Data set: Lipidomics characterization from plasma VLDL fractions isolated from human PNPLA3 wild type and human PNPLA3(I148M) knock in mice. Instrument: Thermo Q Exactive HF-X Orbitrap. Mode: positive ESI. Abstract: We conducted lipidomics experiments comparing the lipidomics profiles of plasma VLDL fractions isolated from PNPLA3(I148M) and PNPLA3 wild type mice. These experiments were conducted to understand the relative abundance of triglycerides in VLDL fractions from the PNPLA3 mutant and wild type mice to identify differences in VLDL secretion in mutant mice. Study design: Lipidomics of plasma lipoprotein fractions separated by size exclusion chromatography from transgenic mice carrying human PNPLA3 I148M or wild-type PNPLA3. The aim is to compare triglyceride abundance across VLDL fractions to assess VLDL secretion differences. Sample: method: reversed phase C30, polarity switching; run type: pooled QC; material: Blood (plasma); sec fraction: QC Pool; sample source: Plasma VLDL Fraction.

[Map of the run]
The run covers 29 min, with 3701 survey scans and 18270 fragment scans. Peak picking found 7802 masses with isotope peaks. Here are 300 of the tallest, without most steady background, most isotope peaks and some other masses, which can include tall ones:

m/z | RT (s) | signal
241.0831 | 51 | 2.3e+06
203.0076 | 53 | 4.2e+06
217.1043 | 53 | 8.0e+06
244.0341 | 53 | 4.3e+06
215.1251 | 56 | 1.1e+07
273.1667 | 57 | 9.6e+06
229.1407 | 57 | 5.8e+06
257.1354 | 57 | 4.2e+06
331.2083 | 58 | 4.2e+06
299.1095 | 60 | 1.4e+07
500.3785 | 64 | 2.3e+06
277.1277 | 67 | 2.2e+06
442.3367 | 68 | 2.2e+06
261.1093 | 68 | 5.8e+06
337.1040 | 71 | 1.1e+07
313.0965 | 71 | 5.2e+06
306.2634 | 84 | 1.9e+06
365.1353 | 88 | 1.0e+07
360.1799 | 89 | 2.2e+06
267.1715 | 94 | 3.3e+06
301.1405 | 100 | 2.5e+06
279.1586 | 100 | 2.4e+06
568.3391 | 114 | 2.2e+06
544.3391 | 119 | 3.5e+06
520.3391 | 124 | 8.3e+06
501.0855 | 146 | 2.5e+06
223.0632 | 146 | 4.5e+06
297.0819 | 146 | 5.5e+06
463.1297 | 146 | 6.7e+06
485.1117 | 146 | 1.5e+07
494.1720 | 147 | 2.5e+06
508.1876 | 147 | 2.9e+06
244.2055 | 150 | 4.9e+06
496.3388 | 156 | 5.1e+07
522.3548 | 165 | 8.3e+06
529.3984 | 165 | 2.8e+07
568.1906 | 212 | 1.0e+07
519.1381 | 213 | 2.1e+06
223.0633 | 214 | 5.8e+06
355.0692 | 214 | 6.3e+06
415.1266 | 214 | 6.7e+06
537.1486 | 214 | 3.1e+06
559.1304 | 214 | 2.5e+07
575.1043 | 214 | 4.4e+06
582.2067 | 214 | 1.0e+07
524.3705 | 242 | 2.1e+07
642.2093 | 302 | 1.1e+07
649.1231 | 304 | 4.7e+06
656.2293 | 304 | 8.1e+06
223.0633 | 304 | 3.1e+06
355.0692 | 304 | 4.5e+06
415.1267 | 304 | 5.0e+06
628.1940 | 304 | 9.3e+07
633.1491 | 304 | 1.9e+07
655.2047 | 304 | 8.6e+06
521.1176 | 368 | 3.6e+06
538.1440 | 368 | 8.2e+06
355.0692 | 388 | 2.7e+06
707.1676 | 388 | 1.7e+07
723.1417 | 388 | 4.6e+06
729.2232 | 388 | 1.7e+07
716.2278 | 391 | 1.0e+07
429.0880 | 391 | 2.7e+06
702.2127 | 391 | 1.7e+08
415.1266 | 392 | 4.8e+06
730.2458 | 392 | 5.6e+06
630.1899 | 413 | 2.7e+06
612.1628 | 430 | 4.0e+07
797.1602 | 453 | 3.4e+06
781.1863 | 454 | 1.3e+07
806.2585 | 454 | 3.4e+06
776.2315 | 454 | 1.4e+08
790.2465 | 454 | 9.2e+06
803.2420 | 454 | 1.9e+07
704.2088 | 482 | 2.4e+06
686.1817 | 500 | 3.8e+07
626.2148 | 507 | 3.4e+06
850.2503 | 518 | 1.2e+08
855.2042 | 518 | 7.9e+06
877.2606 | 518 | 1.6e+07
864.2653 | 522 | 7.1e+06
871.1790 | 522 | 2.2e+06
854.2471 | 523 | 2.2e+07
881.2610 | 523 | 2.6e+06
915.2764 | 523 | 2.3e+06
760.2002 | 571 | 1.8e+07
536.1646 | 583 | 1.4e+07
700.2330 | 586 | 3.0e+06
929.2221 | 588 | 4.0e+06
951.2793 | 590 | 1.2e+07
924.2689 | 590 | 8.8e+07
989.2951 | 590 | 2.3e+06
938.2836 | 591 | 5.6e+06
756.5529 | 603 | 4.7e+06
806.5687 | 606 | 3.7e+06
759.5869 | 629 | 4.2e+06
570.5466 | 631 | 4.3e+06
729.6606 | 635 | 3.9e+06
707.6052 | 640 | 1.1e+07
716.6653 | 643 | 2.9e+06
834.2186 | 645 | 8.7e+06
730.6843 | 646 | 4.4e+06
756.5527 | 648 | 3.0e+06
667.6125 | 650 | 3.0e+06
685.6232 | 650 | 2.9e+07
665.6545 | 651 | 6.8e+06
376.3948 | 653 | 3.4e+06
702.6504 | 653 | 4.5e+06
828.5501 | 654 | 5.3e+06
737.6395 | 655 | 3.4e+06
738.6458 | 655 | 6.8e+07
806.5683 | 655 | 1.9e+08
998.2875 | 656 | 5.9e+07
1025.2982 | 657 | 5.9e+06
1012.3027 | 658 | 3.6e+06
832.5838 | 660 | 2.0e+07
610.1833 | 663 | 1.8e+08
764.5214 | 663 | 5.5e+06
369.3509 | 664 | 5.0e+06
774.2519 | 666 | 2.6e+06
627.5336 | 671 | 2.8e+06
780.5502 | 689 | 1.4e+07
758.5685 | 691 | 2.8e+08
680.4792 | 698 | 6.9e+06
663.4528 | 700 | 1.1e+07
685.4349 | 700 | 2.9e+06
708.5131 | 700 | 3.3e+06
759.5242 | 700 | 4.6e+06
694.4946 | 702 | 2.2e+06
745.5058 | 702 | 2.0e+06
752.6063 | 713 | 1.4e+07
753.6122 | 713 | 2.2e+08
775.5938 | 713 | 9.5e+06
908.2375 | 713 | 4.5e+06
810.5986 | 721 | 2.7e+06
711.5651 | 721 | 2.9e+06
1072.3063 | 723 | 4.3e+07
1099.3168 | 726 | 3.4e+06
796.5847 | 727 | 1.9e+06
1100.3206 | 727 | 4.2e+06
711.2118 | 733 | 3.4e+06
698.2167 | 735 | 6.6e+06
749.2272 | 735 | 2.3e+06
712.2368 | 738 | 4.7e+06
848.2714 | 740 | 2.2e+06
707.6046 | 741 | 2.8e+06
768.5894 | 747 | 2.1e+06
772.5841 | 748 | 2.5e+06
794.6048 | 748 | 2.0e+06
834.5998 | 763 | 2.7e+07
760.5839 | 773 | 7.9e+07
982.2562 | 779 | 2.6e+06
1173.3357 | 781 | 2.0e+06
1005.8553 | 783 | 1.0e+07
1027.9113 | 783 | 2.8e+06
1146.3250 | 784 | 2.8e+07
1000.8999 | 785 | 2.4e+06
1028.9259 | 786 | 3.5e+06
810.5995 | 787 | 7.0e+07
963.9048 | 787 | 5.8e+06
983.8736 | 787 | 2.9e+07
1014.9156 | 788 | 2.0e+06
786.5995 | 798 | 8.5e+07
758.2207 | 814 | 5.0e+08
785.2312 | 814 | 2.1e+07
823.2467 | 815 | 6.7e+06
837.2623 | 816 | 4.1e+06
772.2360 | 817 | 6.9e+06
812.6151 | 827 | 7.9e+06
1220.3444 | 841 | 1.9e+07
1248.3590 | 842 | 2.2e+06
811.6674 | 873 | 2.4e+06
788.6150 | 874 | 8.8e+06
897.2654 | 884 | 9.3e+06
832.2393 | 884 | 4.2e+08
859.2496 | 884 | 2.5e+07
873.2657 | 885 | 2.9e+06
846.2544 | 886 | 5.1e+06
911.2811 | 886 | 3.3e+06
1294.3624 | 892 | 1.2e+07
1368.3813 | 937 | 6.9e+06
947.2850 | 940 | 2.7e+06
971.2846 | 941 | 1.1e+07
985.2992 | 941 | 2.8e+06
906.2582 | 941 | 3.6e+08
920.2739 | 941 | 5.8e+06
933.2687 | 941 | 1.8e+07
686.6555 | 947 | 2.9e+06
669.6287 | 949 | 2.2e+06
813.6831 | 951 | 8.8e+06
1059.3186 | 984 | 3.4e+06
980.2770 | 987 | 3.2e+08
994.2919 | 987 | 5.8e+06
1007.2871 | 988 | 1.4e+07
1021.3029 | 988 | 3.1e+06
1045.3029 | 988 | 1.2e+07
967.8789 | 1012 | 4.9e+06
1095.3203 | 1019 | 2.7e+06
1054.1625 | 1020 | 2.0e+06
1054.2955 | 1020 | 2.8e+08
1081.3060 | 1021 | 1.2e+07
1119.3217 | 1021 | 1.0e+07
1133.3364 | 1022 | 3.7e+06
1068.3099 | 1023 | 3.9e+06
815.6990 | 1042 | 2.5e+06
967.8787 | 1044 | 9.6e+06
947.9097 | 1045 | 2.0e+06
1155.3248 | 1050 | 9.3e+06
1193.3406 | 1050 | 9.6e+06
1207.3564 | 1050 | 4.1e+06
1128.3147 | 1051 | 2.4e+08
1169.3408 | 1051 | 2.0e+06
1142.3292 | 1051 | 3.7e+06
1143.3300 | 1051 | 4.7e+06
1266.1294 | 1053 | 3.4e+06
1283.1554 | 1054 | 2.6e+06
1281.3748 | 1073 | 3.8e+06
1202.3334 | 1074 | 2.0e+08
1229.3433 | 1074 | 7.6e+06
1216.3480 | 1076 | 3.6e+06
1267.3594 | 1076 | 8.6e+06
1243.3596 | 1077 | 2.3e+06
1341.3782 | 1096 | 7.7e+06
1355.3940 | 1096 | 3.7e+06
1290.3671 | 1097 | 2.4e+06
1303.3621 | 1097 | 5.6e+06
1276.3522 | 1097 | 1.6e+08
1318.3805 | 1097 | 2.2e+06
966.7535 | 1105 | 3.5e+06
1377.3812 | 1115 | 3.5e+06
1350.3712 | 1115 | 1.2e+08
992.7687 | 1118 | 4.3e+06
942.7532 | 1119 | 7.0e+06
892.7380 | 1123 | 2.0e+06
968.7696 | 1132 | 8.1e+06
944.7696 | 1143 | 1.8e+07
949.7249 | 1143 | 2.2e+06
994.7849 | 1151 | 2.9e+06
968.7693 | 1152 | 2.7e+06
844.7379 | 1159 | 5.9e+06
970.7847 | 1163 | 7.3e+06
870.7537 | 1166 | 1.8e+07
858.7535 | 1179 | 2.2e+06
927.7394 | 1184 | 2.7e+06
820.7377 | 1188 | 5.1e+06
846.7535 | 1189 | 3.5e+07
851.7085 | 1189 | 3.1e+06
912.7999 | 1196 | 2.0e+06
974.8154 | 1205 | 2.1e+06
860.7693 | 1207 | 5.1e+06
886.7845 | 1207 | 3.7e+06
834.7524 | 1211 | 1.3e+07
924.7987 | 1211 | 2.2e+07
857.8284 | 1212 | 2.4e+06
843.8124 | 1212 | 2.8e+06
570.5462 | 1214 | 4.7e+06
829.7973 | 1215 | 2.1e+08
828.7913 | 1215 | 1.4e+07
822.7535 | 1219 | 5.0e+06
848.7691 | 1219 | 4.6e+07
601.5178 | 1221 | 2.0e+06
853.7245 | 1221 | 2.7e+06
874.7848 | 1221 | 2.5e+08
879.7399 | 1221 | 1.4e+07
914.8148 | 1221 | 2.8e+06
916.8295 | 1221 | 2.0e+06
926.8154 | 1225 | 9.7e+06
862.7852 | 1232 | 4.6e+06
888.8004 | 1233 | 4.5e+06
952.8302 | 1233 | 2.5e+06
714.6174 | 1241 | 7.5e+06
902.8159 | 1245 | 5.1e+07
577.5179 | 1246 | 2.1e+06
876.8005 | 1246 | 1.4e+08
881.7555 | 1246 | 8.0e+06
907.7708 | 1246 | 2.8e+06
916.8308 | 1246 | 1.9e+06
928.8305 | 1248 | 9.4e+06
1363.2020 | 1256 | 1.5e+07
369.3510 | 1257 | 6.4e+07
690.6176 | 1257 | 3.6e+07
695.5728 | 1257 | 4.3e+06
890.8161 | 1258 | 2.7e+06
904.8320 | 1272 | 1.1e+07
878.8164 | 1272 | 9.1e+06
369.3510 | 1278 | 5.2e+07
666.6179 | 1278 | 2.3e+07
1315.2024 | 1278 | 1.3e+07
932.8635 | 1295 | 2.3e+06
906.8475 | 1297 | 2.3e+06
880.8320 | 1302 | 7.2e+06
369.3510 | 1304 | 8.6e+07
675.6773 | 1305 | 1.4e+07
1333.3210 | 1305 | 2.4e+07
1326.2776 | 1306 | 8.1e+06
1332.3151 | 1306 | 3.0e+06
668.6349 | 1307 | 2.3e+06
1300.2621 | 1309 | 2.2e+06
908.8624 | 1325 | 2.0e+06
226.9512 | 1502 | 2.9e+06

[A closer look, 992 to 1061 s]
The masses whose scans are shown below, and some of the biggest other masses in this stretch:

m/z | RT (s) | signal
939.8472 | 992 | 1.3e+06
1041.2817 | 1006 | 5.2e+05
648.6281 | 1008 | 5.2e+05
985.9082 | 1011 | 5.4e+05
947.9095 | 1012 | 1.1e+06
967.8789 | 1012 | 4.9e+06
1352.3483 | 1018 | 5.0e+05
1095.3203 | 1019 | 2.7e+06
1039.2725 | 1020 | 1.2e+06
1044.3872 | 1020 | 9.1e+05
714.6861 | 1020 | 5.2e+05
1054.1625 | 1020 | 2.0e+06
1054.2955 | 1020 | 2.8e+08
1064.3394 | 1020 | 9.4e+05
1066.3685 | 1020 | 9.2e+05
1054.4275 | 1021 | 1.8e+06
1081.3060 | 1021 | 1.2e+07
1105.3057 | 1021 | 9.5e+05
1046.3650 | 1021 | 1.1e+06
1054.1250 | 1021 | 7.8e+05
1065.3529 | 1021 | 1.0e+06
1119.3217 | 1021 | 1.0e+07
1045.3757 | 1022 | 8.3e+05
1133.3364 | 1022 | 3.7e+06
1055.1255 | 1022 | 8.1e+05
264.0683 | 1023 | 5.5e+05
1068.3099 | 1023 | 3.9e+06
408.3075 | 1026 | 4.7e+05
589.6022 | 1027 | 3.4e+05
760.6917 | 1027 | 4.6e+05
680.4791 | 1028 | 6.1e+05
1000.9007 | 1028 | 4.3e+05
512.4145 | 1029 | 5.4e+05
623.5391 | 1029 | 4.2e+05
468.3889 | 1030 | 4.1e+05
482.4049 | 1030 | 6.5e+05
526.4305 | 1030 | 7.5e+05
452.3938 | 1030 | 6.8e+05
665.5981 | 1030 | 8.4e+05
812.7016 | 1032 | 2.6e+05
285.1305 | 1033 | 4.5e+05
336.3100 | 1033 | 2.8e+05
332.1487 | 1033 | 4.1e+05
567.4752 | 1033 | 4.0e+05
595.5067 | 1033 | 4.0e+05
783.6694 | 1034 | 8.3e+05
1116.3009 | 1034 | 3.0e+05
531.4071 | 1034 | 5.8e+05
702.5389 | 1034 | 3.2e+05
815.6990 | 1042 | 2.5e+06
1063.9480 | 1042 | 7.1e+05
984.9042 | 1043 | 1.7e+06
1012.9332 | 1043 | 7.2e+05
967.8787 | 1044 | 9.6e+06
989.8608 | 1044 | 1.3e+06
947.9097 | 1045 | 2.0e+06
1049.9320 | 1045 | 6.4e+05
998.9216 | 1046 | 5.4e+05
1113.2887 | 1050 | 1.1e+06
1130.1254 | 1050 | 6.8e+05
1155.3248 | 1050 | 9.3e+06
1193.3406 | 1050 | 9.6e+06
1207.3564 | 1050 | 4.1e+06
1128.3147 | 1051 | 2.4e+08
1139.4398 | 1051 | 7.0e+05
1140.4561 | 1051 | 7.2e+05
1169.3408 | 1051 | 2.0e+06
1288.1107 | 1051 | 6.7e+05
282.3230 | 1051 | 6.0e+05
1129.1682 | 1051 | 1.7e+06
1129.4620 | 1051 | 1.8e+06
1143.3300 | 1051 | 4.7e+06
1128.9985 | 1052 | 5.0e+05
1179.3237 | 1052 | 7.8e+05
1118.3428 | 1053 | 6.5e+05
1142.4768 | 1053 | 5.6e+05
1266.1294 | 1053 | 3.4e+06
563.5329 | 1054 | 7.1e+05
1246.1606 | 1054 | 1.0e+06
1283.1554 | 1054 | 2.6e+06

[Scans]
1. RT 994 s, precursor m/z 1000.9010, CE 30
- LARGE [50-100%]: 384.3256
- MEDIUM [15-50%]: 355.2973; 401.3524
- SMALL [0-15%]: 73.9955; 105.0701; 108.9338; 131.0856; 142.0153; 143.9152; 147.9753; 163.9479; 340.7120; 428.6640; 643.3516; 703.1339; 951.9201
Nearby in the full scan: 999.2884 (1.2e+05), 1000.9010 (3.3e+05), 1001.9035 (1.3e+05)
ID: Small ions: 131.0856 C10H11+, 105.0701 C8H9+. No confident formula. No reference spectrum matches.

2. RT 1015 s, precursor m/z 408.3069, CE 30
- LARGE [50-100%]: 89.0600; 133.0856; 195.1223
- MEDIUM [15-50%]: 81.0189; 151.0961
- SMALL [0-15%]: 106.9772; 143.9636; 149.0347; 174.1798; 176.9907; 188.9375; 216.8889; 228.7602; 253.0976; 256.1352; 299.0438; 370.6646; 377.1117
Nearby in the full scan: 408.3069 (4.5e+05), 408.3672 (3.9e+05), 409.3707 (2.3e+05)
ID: Small ions: 133.0856 C6H13O3+, 89.0600 C4H9O2+. Possible markers: 133.0856 (polyethylene glycol unit), 89.0600 (polyethylene glycol unit). No confident formula. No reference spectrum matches.

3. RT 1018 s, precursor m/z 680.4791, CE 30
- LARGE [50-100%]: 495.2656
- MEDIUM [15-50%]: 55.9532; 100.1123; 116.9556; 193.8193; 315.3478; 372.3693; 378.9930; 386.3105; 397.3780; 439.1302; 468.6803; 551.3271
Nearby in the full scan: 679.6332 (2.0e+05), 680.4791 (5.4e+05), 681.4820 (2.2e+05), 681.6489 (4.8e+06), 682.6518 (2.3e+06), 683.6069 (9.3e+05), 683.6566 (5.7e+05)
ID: Best ion formula, uncertain: C42H67NO4P+. Another ion of the same compound would help confirm this.

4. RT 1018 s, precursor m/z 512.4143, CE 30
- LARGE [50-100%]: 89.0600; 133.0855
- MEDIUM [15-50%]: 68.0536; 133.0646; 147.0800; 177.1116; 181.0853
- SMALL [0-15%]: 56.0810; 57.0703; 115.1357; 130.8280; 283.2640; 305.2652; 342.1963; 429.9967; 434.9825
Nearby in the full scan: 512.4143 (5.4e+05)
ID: Best ion formula, uncertain: C26H58NO8+. The call may need more than this one scan. (p = 0.63).
Chance of each structure for C26H54O8 [M+NH4]+:
0.38 Dodecylheptaglycol, CCCCCCCCCCCCOCCOCCOCCOCCOCCOCCOCCO
0.62 none of these
Assigned peaks:
57.0703: C4H9+
89.0600: C4H9O2+
133.0646: C9H9O+
133.0855: C6H13O3+
147.0800: C10H11O+
177.1116: C8H17O4+
181.0853: C10H13O3+

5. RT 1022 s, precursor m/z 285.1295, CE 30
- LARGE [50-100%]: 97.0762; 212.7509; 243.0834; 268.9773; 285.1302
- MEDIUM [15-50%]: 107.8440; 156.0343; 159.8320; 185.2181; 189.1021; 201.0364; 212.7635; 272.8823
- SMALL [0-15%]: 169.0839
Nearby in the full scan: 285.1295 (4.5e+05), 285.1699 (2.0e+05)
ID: Precursor loses C3H6 to 243.0834. No confident formula. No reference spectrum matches.

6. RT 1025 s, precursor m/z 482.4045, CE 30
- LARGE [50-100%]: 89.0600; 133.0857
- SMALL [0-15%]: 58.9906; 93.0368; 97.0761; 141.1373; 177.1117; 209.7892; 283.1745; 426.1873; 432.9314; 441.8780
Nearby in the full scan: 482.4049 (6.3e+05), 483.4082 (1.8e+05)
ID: Ion C25H56NO7+, likely [M+NH4]+ of C25H52O7; structure open. (p = 0.90). Likely class: Organooxygen compounds.
Chance of each structure for C25H52O7 [M+NH4]+:
0.28 CCCCCCCCCCCCCOCCOCCOCCOCCOCCOCCO
0.06 CCCCCCCCCCCC(C)OCCOCCOCCOCCOCCOCCO (in silico)
0.66 none of these
Assigned peaks:
283.1745: C12H27O7+ (C13H29N lost)

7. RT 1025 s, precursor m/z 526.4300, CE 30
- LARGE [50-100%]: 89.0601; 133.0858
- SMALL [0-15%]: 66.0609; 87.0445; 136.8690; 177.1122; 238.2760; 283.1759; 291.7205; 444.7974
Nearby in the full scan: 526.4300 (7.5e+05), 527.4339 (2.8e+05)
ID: Ion C27H60NO8+, likely [M+NH4]+ of C27H56O8; structure open. (p = 0.95). Likely class: Organooxygen compounds.
Chance of each structure for C27H56O8 [M+NH4]+:
0.19 CCCCCCCCCCCCCOCCOCCOCCOCCOCCOCCOCCO
0.10 CCCCCCCCCCCC(C)OCCOCCOCCOCCOCCOCCOCCO (in silico)
0.71 none of these
Assigned peaks:
87.0445: C4H7O2+
283.1759: C12H27O7+

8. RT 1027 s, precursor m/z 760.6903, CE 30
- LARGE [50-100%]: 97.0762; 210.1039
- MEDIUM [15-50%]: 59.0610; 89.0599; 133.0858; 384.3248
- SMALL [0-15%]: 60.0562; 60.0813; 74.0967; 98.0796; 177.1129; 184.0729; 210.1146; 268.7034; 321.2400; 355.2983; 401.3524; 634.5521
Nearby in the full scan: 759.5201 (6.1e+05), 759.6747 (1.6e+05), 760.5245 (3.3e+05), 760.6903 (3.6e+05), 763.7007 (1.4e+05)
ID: Small ions: 133.0858 C6H13O3+, 97.0762 C5H9N2+, 89.0599 C4H9O2+, 60.0813 C3H10N+. Possible markers: 133.0858 (polyethylene glycol unit), 89.0599 (polyethylene glycol unit). No confident formula. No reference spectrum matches.

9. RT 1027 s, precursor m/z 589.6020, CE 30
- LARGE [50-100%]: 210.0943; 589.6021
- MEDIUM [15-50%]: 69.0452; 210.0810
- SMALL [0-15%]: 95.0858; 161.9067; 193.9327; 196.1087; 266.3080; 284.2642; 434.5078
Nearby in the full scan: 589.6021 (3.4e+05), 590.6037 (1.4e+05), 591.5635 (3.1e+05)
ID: Small ions: 95.0858 C7H11+, 69.0452 C3H5N2+. No confident formula. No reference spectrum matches.

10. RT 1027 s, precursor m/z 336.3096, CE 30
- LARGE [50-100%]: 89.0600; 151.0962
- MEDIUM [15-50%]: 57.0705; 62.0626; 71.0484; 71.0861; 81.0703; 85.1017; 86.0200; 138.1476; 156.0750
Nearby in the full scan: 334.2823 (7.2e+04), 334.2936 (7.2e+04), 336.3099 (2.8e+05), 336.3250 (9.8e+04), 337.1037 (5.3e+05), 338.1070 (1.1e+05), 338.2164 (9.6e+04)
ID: [M+NH4]+ of C18H38O4: Triethylene Glycol Monododecyl Ether, CCCCCCCCCCCCOCCOCCOCCO, or an isomer much like it. (p = 0.90). Likely class: Organooxygen compounds.
Chance of each structure for C18H38O4 [M+NH4]+:
0.37 Triethylene Glycol Monododecyl Ether, CCCCCCCCCCCCOCCOCCOCCO
0.03 2-[2-[2-(10-methylundecoxy)ethoxy]ethoxy]ethanol, CC(C)CCCCCCCCCOCCOCCOCCO
0.60 none of these
Assigned peaks:
57.0705: C4H9+
71.0484: C4H7O+
71.0861: C5H11+
81.0703: C6H9+
85.1017: C6H13+
151.0962: C6H15O4+ (C12H27N lost)

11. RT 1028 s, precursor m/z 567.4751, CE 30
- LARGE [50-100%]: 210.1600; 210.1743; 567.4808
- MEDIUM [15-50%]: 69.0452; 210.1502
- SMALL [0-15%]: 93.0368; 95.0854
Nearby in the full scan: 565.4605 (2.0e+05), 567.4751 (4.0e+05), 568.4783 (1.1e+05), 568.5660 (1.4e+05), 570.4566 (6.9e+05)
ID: Small ions: 95.0854 C7H11+, 69.0452 C3H5N2+. No confident formula. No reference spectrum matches.

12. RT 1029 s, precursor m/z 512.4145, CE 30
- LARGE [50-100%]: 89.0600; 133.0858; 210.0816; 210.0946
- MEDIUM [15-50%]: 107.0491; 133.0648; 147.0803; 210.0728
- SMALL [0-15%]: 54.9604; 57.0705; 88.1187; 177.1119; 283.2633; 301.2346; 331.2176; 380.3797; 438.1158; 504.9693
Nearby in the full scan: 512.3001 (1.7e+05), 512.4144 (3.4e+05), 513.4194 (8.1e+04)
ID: Best ion formula, uncertain: C26H58NO8+. The call may need more than this one scan. (p = 0.63).
Chance of each structure for C26H54O8 [M+NH4]+:
0.38 Dodecylheptaglycol, CCCCCCCCCCCCOCCOCCOCCOCCOCCOCCOCCO
0.62 none of these
Assigned peaks:
57.0705: C4H9+
89.0600: C4H9O2+
107.0491: C7H7O+
133.0648: C9H9O+
133.0858: C6H13O3+
147.0803: C10H11O+
177.1119: C8H17O4+

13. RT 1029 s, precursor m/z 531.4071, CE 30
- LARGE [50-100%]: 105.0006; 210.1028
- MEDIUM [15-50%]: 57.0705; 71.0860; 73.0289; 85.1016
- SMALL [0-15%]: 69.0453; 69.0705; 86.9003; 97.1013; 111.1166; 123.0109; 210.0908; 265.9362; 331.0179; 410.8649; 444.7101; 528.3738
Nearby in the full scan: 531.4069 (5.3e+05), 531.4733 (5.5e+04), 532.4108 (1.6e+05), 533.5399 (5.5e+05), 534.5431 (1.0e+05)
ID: Likely CCCCCCCCCCCCOC(=O)CCSCCC(=O)OCCCCCCC(O)CCCCC or a close isomer (C30H58O5S, [M+H]+). (p = 0.81). Likely class: Carboxylic acids and derivatives.
Assigned peaks:
57.0705: C4H9+
69.0705: C5H9+
71.0860: C5H11+
73.0289: C3H5O2+
85.1016: C6H13+
97.1013: C7H13+
105.0006: C3H5O2S+
111.1166: C8H15+
123.0109: C3H7O3S+

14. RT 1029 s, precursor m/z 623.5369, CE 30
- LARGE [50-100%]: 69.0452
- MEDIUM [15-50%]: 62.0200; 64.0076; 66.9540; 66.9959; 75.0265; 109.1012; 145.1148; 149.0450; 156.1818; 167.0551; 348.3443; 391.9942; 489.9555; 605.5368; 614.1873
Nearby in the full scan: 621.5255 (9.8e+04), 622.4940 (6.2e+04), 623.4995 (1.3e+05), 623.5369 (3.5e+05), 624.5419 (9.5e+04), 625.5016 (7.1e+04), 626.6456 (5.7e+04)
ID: Small ions: 149.0450 C5H9O5+, 109.1012 C8H13+, 69.0452 C3H5N2+. No confident formula. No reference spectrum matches.

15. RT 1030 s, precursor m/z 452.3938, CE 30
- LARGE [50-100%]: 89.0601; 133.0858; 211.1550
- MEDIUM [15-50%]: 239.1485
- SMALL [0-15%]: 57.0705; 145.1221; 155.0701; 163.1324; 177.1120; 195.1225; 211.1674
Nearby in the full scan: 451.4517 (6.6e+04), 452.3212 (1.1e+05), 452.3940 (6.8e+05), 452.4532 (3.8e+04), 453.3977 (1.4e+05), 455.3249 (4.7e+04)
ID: Ion C24H54NO6+, likely [M+NH4]+ of C24H50O6; structure open. (p = 0.93). Likely class: Organooxygen compounds.
Assigned peaks:
57.0705: C4H9+
145.1221: C8H17O2+
155.0701: C8H11O3+
163.1324: C8H19O3+
195.1225: C8H19O5+
239.1485: C10H23O6+

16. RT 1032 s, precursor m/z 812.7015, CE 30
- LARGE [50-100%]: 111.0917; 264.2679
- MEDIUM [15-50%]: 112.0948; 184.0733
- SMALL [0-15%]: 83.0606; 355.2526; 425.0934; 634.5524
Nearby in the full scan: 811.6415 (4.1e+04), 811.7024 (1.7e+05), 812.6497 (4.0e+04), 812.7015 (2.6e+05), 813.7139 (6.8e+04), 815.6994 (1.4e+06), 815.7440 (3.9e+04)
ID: Small ions: 111.0917 C6H11N2+, 83.0606 C4H7N2+. No confident formula. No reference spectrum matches.

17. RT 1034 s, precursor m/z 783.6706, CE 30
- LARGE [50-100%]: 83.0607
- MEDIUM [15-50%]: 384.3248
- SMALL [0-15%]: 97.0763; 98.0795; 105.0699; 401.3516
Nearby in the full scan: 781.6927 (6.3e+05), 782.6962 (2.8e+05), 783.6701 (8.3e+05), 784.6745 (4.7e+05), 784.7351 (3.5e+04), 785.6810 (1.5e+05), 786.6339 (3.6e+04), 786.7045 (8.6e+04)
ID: Small ions: 97.0763 C5H9N2+, 83.0607 C4H7N2+. No confident formula. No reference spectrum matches.

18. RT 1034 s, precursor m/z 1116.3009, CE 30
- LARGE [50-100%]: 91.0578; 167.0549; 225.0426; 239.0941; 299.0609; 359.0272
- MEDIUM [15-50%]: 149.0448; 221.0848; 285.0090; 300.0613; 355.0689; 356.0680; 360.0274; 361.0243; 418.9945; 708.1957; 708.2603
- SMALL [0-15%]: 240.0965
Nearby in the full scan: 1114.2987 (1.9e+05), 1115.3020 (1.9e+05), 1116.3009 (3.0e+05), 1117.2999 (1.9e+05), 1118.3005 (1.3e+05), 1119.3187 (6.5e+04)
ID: Reads as siloxane background ion. (p = 0.95)

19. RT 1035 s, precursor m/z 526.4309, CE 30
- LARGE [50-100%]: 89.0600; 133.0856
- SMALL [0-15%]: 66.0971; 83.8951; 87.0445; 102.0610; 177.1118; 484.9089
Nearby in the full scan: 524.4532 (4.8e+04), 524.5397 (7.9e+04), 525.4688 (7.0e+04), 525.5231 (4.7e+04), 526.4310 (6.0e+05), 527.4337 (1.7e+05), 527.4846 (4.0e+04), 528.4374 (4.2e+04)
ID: Ion C27H60NO8+, likely [M+NH4]+ of C27H56O8; structure open. (p = 0.95). Likely class: Organooxygen compounds.
Chance of each structure for C27H56O8 [M+NH4]+:
0.19 CCCCCCCCCCCCCOCCOCCOCCOCCOCCOCCOCCO
0.10 CCCCCCCCCCCC(C)OCCOCCOCCOCCOCCOCCOCCO (in silico)
0.71 none of these
Assigned peaks:
87.0445: C4H7O2+

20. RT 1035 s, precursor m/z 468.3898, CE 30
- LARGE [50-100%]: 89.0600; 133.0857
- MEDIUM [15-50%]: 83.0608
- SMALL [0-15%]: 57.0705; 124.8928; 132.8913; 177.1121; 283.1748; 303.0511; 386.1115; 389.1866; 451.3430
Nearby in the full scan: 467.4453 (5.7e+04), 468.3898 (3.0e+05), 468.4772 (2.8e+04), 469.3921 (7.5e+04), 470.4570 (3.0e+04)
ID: Ion C24H54NO7+, likely [M+NH4]+ of C24H50O7; structure open. (p = 0.73). Likely class: Organooxygen compounds.
Chance of each structure for C24H50O7 [M+NH4]+:
0.14 Hexaethylene glycol monododecyl ether, CCCCCCCCCCCCOCCOCCOCCOCCOCCOCCO
0.10 CCCCCCCCCCC(C)OCCOCCOCCOCCOCCOCCO (in silico)
0.05 CC(C)CC(C)CC(CC(C)C)OCCOCCOCCOCCOCCOCCO
0.71 none of these
Assigned peaks:
57.0705: C4H9+
283.1748: C12H27O7+ (C12H27N lost)

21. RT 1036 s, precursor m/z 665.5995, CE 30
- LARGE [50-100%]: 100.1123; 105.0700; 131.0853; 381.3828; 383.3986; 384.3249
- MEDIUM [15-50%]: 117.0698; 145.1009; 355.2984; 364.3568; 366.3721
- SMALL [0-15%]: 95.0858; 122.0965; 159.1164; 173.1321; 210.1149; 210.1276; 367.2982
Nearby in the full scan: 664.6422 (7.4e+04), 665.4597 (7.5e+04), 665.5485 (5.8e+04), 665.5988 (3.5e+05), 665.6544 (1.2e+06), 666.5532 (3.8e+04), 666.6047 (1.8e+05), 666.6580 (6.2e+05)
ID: Small ions: 145.1009 C11H13+, 131.0853 C10H11+, 122.0965 C8H12N+, 117.0698 C9H9+, 105.0700 C8H9+, 100.1123 C6H14N+, 95.0858 C7H11+. No confident formula. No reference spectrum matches. The spectrum may be mixed.

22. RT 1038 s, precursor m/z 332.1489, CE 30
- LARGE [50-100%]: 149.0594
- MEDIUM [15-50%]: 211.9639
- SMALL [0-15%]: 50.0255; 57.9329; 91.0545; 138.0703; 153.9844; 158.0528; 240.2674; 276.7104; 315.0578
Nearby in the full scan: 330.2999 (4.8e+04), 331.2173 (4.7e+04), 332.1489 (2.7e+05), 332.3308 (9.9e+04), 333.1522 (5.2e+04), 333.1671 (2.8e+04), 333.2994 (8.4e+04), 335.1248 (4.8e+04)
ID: Best ion formula, uncertain: C18H22NO5+. (p = 0.87).
Assigned peaks:
149.0594: C9H9O2+ (C9H13NO3 lost)

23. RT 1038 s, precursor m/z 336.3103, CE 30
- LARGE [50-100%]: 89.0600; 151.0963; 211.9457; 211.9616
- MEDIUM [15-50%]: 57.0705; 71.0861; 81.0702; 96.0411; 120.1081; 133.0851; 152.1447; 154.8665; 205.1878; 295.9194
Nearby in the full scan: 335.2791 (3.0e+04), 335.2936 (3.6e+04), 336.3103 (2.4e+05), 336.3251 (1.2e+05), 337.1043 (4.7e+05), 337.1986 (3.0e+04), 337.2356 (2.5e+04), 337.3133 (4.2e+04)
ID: Tentatively Triethylene Glycol Monododecyl Ether, CCCCCCCCCCCCOCCOCCOCCO or a related isomer (C18H38O4, [M+NH4]+).

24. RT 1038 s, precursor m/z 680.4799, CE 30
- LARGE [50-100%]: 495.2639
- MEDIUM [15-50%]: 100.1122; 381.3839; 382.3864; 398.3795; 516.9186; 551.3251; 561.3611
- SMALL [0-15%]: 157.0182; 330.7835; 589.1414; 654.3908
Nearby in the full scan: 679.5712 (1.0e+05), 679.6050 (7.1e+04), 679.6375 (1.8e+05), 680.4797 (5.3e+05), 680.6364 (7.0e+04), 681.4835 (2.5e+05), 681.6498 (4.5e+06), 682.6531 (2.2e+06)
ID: Best ion formula, uncertain: C42H67NO4P+. Another ion of the same compound would help confirm this.

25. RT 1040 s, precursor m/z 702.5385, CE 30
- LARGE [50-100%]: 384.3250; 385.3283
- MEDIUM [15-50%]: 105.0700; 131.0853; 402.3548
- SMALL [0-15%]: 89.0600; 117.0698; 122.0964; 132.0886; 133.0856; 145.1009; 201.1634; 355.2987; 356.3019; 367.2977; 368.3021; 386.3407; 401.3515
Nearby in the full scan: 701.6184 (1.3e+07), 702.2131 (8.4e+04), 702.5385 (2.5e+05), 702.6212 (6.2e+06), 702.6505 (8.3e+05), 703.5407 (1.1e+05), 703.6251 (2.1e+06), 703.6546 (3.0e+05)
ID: Small ions: 145.1009 C11H13+, 133.0856 C6H13O3+, 131.0853 C10H11+, 122.0964 C8H12N+, 117.0698 C9H9+, 105.0700 C8H9+, 89.0600 C4H9O2+. No confident formula. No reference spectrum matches. The spectrum may be mixed.

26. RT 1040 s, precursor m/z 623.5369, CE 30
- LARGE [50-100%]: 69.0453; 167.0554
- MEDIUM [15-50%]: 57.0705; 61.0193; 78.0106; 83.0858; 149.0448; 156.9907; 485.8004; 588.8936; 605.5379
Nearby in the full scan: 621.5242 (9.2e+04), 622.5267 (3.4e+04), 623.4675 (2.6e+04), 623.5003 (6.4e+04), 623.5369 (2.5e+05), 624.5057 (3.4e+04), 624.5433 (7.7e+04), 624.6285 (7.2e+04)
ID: Small ions: 149.0448 C5H9O5+, 83.0858 C6H11+, 69.0453 C3H5N2+. No confident formula. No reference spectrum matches.

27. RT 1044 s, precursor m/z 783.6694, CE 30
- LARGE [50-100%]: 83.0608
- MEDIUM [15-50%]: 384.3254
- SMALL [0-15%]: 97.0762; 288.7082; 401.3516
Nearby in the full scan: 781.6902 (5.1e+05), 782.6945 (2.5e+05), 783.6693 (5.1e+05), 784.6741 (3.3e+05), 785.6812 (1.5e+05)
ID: Small ions: 97.0762 C5H9N2+, 83.0608 C4H7N2+. No confident formula. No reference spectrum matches.

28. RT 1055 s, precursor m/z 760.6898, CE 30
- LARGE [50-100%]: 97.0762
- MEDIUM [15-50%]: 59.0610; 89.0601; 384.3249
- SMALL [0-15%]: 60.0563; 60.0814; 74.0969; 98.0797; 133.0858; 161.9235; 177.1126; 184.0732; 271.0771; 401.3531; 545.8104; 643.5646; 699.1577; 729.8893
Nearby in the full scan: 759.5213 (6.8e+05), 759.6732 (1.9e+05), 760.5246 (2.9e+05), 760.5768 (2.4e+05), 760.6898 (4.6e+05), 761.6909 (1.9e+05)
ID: Small ions: 133.0858 C6H13O3+, 97.0762 C5H9N2+, 89.0601 C4H9O2+, 74.0969 C4H12N+. Possible markers: 89.0601 (polyethylene glycol unit). No confident formula. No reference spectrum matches. The spectrum may be mixed.

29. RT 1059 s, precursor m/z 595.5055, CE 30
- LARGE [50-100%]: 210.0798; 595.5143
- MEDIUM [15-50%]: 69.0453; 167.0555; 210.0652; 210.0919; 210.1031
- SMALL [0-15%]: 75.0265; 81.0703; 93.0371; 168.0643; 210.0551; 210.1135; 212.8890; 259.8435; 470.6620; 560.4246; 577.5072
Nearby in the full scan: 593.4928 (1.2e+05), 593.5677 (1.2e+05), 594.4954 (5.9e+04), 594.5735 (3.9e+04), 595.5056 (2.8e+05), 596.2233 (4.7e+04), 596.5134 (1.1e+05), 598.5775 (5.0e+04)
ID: Small ions: 81.0703 C6H9+, 69.0453 C3H5N2+. No confident formula. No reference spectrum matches.

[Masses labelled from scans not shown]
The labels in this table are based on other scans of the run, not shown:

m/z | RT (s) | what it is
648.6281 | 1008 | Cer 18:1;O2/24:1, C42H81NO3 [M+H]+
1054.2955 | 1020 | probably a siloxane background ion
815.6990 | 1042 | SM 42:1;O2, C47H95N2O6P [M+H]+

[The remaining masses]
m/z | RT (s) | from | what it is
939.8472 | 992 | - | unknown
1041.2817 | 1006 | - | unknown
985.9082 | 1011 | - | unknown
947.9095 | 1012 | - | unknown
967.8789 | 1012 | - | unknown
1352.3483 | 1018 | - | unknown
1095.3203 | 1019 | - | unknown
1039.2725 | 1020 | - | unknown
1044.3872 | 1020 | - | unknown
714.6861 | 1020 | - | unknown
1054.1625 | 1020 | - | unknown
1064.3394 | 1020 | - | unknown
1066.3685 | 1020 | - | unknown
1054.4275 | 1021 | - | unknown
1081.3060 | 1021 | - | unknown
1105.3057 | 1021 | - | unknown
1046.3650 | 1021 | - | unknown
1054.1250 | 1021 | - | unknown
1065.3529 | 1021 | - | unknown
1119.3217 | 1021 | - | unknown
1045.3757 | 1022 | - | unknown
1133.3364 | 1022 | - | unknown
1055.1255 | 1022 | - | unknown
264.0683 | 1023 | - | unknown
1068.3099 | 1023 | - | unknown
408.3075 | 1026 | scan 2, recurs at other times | unknown (perhaps background, or a peak's tail)
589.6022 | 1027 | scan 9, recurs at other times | unknown (perhaps background, or a peak's tail)
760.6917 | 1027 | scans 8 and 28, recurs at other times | unknown (perhaps background, or a peak's tail)
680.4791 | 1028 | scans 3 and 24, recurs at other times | tentatively C42H67NO4P+ (perhaps background, or a peak's tail)
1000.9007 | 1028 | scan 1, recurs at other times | unknown (perhaps background, or a peak's tail)
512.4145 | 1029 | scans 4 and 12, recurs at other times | tentatively C26H58NO8+ (perhaps background, or a peak's tail)
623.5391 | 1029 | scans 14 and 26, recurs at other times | unknown (perhaps background, or a peak's tail)
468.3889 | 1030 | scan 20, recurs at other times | probably C24H50O7 [M+NH4]+ (perhaps background, or a peak's tail)
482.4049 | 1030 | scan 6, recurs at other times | probably C25H52O7 [M+NH4]+ (perhaps background, or a peak's tail)
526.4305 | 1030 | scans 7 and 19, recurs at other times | probably C27H56O8 [M+NH4]+ (perhaps background, or a peak's tail)
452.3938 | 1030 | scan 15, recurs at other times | probably C24H50O6 [M+NH4]+ (perhaps background, or a peak's tail)
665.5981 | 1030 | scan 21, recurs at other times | unknown (perhaps background, or a peak's tail)
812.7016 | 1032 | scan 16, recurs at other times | unknown (perhaps background, or a peak's tail)
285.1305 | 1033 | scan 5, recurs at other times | unknown (perhaps background, or a peak's tail)
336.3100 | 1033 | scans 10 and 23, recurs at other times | Triethylene Glycol Monododecyl Ether or an isomer, C18H38O4 [M+NH4]+, usually a lab contaminant (perhaps background, or a peak's tail)
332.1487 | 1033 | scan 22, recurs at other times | tentatively C18H22NO5+ (perhaps background, or a peak's tail)
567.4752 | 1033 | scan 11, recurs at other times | unknown (perhaps background, or a peak's tail)
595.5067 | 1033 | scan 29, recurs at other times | unknown (perhaps background, or a peak's tail)
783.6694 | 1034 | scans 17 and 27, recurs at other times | unknown (perhaps background, or a peak's tail)
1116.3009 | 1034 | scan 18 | probably a siloxane background ion
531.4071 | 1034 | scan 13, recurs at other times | likely CCCCCCCCCCCCOC(=O)CCSCCC(=O)OCCCCCCC(O)CCCCC or an isomer, C30H58O5S [M+H]+, usually a lab contaminant (perhaps background, or a peak's tail)
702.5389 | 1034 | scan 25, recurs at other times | unknown (perhaps background, or a peak's tail)
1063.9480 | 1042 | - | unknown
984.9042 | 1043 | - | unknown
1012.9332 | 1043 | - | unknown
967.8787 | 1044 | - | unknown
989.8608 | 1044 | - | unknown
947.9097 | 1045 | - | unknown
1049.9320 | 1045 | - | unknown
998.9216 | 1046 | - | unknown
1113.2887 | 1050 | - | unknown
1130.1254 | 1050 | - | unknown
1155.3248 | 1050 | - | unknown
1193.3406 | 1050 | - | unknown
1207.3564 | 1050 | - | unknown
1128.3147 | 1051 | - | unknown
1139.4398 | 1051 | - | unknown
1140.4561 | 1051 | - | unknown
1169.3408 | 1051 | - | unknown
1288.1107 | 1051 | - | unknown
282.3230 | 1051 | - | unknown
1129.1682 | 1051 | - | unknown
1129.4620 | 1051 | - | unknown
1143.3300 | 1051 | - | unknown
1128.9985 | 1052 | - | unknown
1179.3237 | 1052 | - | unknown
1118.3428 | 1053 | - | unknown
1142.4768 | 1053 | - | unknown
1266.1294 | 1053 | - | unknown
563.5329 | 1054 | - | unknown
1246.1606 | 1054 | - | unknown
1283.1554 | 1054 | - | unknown